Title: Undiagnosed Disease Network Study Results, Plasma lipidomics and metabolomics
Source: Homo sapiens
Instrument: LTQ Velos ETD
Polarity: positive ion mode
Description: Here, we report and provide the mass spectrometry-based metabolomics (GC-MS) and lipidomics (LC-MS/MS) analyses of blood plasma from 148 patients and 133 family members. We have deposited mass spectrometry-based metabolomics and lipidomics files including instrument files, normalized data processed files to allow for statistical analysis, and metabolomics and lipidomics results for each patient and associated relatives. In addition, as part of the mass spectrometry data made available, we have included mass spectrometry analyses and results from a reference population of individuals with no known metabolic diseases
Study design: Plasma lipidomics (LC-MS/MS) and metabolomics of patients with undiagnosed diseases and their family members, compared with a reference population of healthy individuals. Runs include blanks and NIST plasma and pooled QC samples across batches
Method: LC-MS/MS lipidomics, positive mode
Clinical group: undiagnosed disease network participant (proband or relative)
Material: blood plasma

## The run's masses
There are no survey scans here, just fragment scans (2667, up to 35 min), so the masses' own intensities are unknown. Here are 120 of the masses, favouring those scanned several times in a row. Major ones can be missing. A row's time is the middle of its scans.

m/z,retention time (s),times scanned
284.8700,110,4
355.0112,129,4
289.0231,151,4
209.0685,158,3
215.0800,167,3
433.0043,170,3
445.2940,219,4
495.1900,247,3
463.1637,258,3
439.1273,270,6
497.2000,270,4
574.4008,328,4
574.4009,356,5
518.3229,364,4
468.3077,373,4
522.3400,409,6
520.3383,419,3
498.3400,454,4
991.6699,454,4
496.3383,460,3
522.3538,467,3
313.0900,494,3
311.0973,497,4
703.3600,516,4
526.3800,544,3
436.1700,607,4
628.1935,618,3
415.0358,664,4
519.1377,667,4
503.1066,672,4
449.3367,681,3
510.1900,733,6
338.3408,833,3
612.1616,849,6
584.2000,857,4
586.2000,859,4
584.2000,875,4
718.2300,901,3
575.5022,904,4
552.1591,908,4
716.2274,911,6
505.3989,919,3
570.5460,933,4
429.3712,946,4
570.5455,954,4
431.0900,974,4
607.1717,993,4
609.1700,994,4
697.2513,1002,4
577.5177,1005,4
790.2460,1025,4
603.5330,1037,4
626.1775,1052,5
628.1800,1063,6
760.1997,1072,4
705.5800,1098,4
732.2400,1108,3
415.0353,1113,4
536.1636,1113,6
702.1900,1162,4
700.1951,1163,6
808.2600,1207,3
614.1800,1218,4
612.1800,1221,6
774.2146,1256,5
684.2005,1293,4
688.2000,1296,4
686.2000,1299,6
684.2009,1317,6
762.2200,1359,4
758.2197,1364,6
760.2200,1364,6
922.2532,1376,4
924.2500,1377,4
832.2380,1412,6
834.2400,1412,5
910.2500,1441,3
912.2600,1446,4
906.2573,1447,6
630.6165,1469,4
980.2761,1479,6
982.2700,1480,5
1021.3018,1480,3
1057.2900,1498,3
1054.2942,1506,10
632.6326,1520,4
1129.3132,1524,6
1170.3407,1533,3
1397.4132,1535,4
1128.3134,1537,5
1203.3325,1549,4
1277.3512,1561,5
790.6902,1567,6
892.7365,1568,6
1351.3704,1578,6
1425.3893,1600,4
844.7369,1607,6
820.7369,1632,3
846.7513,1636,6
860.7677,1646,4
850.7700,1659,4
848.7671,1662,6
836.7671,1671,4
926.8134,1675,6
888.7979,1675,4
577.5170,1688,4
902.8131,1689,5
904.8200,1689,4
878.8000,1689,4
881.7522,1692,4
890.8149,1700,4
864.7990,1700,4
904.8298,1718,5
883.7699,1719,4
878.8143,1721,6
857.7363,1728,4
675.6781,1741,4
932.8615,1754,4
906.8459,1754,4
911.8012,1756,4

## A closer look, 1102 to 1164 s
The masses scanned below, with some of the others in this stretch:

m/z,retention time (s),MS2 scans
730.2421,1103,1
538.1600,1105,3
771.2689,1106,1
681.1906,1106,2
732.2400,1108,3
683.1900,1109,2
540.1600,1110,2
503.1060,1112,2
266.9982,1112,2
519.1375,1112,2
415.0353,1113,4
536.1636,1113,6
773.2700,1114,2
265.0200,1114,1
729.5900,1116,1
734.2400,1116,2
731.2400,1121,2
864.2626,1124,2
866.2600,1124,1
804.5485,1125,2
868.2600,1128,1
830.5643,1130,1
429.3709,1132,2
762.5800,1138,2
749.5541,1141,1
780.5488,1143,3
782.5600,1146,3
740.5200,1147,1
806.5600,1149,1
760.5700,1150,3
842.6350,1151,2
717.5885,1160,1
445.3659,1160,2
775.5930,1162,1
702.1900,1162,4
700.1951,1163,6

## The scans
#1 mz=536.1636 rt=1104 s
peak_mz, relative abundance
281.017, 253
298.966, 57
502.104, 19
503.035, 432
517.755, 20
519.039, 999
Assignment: Reads as siloxane background ion. This scan alone may not settle the call. (p = 0.93)

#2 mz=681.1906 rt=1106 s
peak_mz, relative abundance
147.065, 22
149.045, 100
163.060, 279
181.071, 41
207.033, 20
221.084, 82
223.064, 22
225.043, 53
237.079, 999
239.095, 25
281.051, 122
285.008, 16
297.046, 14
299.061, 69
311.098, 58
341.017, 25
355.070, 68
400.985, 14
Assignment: Candidate ion formulas, none certain: C34H37N2O9S2+, score 0.09.

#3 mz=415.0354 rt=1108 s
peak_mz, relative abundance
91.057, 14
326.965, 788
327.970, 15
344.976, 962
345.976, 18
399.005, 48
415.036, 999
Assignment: Reads as inorganic or metal-containing ion. (p = 0.80)

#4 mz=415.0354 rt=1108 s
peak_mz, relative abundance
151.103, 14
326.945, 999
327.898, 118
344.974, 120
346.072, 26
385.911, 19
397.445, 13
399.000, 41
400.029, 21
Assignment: Reads as inorganic or metal-containing ion. This scan alone may not settle the call. (p = 0.78)

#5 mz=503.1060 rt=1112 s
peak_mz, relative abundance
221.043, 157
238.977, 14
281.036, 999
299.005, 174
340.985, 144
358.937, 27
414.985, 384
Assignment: Reads as siloxane background ion. This scan alone may not settle the call. (p = 0.93)

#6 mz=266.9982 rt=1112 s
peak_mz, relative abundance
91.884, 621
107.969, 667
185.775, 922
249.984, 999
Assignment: Reads as inorganic or metal-containing ion. (p = 0.65)

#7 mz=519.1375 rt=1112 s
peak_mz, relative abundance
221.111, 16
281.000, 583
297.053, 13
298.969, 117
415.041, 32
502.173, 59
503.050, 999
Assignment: Reads as siloxane background ion. This scan alone may not settle the call. (p = 0.93)

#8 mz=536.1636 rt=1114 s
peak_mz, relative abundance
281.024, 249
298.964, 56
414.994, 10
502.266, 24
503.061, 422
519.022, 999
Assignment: Reads as siloxane background ion. This scan alone may not settle the call. (p = 0.93)

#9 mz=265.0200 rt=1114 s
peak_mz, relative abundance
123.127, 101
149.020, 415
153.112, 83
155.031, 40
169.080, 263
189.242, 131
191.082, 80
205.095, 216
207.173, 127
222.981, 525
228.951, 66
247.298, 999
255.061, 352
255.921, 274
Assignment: Reads as inorganic or metal-containing ion. This scan alone may not settle the call. (p = 0.68)

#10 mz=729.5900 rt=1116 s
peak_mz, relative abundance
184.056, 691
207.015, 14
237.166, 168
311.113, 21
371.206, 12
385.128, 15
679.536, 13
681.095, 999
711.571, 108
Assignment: Ion formula probably C41H82N2O6P+. This scan alone may not settle the call. Much of the strong signal is not assigned to this ion.

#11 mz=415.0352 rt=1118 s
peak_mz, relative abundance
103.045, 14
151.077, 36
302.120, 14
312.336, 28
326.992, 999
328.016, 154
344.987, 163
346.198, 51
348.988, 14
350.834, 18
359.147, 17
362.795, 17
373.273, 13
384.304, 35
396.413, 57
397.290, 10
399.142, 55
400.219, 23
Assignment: Reads as inorganic or metal-containing ion. This scan alone may not settle the call. (p = 0.78)

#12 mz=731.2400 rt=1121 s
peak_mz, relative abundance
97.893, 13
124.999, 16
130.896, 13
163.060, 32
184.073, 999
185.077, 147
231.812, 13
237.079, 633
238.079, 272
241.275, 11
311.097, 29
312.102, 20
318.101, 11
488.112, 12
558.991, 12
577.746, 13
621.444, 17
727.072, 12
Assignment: Candidate ion formulas, none certain: C36H40N2NaO13+, score 0.23.

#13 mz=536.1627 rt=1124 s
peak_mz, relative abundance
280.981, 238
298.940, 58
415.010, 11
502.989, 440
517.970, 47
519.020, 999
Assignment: Reads as siloxane background ion. This scan alone may not settle the call. (p = 0.93)

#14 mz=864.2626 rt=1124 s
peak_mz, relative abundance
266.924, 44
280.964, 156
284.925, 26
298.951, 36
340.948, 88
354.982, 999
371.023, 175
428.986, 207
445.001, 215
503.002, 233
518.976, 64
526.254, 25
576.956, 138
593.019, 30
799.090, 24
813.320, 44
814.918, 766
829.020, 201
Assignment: Reads as siloxane background ion. This scan alone may not settle the call. (p = 0.93)

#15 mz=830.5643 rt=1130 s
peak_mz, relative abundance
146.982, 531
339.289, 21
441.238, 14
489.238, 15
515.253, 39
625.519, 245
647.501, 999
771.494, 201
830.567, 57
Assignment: Likely formula C46H82NO8P ([M+Na]+, ion C46H82NNaO8P+). (p = 0.78). Likely class: Glycerophospholipids.
Peak formulas, by exact mass: 146.982 C2H5NaO4P+; 771.494 C43H73NaO8P+ (loss of C3H9N); 830.567 C46H82NNaO8P+ (precursor)

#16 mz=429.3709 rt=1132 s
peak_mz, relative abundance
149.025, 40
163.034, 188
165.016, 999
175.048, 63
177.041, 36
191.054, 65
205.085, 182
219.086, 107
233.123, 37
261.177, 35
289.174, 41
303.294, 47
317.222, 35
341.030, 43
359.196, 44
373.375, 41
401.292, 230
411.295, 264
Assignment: The ion is C29H49O2+. This scan alone may not settle the call. Much of the strong signal is not assigned to this ion.

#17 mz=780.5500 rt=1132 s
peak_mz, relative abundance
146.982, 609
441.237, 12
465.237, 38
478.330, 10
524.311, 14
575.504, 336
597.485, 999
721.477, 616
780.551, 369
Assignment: Likely formula C42H80NO8P ([M+Na]+, ion C42H80NNaO8P+). (p = 0.83). Likely class: Glycerophospholipids.
Peak formulas, by exact mass: 146.982 C2H5NaO4P+; 575.504 C37H67O4+; 721.477 C39H71NaO8P+ (loss of C3H9N); 780.551 C42H80NNaO8P+ (precursor)

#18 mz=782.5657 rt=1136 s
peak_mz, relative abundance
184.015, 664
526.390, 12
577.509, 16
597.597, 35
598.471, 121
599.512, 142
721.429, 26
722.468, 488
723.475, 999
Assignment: Ion formula probably C44H81NO8P+. Much of the strong signal is not assigned to this ion.

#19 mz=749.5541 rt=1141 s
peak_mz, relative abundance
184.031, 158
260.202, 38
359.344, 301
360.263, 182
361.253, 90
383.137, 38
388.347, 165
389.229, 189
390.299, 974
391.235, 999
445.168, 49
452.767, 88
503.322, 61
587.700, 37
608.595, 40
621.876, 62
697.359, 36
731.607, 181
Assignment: Candidate ion formulas, none certain: C41H79N2NaO6P+, score 0.28.

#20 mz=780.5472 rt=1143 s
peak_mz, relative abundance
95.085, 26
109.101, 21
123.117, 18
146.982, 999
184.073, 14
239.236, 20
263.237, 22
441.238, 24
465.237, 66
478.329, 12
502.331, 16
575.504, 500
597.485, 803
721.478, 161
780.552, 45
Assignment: Likely formula C42H80NO8P ([M+Na]+, ion C42H80NNaO8P+). (p = 0.83). Likely class: Glycerophospholipids.
Peak formulas, by exact mass: 146.982 C2H5NaO4P+; 465.237 C23H39NaO6P+; 575.504 C37H67O4+; 721.478 C39H71NaO8P+ (loss of C3H9N); 780.552 C42H80NNaO8P+ (precursor)

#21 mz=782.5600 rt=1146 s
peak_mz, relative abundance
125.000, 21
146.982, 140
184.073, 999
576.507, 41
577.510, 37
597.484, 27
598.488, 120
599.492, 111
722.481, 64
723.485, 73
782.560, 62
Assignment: Ion formula probably C42H82NNaO8P+. (p = 0.64). Likely class: Glycerophospholipids.
Peak formulas, by exact mass: 146.982 C2H5NaO4P+; 782.560 C42H82NNaO8P+ (precursor)

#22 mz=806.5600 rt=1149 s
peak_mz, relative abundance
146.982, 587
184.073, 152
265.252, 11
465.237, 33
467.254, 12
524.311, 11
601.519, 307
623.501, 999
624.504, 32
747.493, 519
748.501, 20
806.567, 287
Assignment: Ion formula probably C44H82NNaO8P+. (p = 0.71). Likely class: Glycerophospholipids. This scan alone may not settle the call.
Peak formulas, by exact mass: 146.982 C2H5NaO4P+; 601.519 C39H69O4+; 747.493 C41H73NaO8P+ (loss of C3H9N); 806.567 C44H82NNaO8P+ (precursor)

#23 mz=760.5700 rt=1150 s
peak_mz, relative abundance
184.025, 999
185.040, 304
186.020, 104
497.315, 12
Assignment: Ion formula probably C45H78NO8+. This scan alone may not settle the call.

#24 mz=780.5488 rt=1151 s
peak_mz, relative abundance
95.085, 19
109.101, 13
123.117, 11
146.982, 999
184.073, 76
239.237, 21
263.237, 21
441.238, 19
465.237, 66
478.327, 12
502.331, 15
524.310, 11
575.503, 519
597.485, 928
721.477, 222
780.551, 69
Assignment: Likely formula C42H80NO8P ([M+Na]+, ion C42H80NNaO8P+). (p = 0.83). Likely class: Glycerophospholipids.
Peak formulas, by exact mass: 146.982 C2H5NaO4P+; 465.237 C23H39NaO6P+; 575.503 C37H67O4+; 721.477 C39H71NaO8P+ (loss of C3H9N); 780.551 C42H80NNaO8P+ (precursor)

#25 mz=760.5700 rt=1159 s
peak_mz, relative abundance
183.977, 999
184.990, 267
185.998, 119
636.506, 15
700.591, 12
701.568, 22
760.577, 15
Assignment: Ion formula probably C45H78NO8+. This scan alone may not settle the call. Much of the strong signal is not assigned to this ion.

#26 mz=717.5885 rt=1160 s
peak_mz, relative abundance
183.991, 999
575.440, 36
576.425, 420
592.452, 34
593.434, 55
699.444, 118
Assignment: Likely formula C40H81N2O6P ([M+H]+, ion C40H82N2O6P+). (p = 0.85). Likely class: Sphingolipids.
Peak formulas, by exact mass: 183.991 C7H5O4P+•

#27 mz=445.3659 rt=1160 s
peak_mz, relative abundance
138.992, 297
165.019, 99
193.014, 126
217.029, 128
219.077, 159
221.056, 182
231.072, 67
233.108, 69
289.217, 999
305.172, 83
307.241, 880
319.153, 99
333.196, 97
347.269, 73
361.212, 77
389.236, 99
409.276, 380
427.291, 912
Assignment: Ion formula probably C29H49O3+. Much of the strong signal is not assigned to this ion.

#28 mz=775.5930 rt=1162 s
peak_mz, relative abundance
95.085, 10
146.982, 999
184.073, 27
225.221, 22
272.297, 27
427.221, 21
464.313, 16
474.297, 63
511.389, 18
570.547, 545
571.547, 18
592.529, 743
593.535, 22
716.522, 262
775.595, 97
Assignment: Ion formula probably C42H84N2O8P+. This scan alone may not settle the call. (p = 0.80).
Peak formulas, by exact mass: 474.297 C24H45NO6P+; 592.529 C37H70NO4+; 716.522 C39H75NO8P+ (loss of C3H9N); 775.595 C42H84N2O8P+ (precursor)

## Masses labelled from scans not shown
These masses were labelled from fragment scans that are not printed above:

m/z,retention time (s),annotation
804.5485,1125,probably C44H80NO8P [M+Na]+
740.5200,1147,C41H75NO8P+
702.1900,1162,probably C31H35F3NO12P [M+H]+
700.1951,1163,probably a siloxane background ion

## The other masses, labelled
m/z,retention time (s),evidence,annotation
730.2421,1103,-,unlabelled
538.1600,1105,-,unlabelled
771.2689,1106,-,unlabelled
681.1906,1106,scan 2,unlabelled
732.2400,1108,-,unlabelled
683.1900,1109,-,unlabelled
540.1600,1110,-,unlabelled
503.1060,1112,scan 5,probably a siloxane background ion
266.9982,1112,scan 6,probably an inorganic or metal-containing ion
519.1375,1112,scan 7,probably a siloxane background ion
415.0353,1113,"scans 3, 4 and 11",probably an inorganic or metal-containing ion
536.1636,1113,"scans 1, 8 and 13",probably a siloxane background ion
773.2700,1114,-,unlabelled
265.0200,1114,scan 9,probably an inorganic or metal-containing ion
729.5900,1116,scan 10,tentatively C41H82N2O6P+ (the spectrum may be mixed)
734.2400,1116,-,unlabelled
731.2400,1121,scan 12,unlabelled
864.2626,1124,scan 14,probably a siloxane background ion
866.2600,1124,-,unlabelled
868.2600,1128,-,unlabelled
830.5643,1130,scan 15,probably C46H82NO8P [M+Na]+
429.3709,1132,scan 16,probably C29H49O2+ (the spectrum may be mixed)
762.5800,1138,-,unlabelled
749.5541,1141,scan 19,unlabelled
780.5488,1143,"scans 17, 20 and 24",probably C42H80NO8P [M+Na]+
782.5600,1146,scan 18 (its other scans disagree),tentatively C44H81NO8P+ (the spectrum may be mixed)
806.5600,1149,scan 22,tentatively C44H82NNaO8P+
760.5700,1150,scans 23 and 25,tentatively C45H78NO8+
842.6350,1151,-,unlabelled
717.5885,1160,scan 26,probably C40H81N2O6P [M+H]+
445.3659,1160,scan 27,tentatively C29H49O3+ (the spectrum may be mixed)
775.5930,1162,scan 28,tentatively C42H84N2O8P+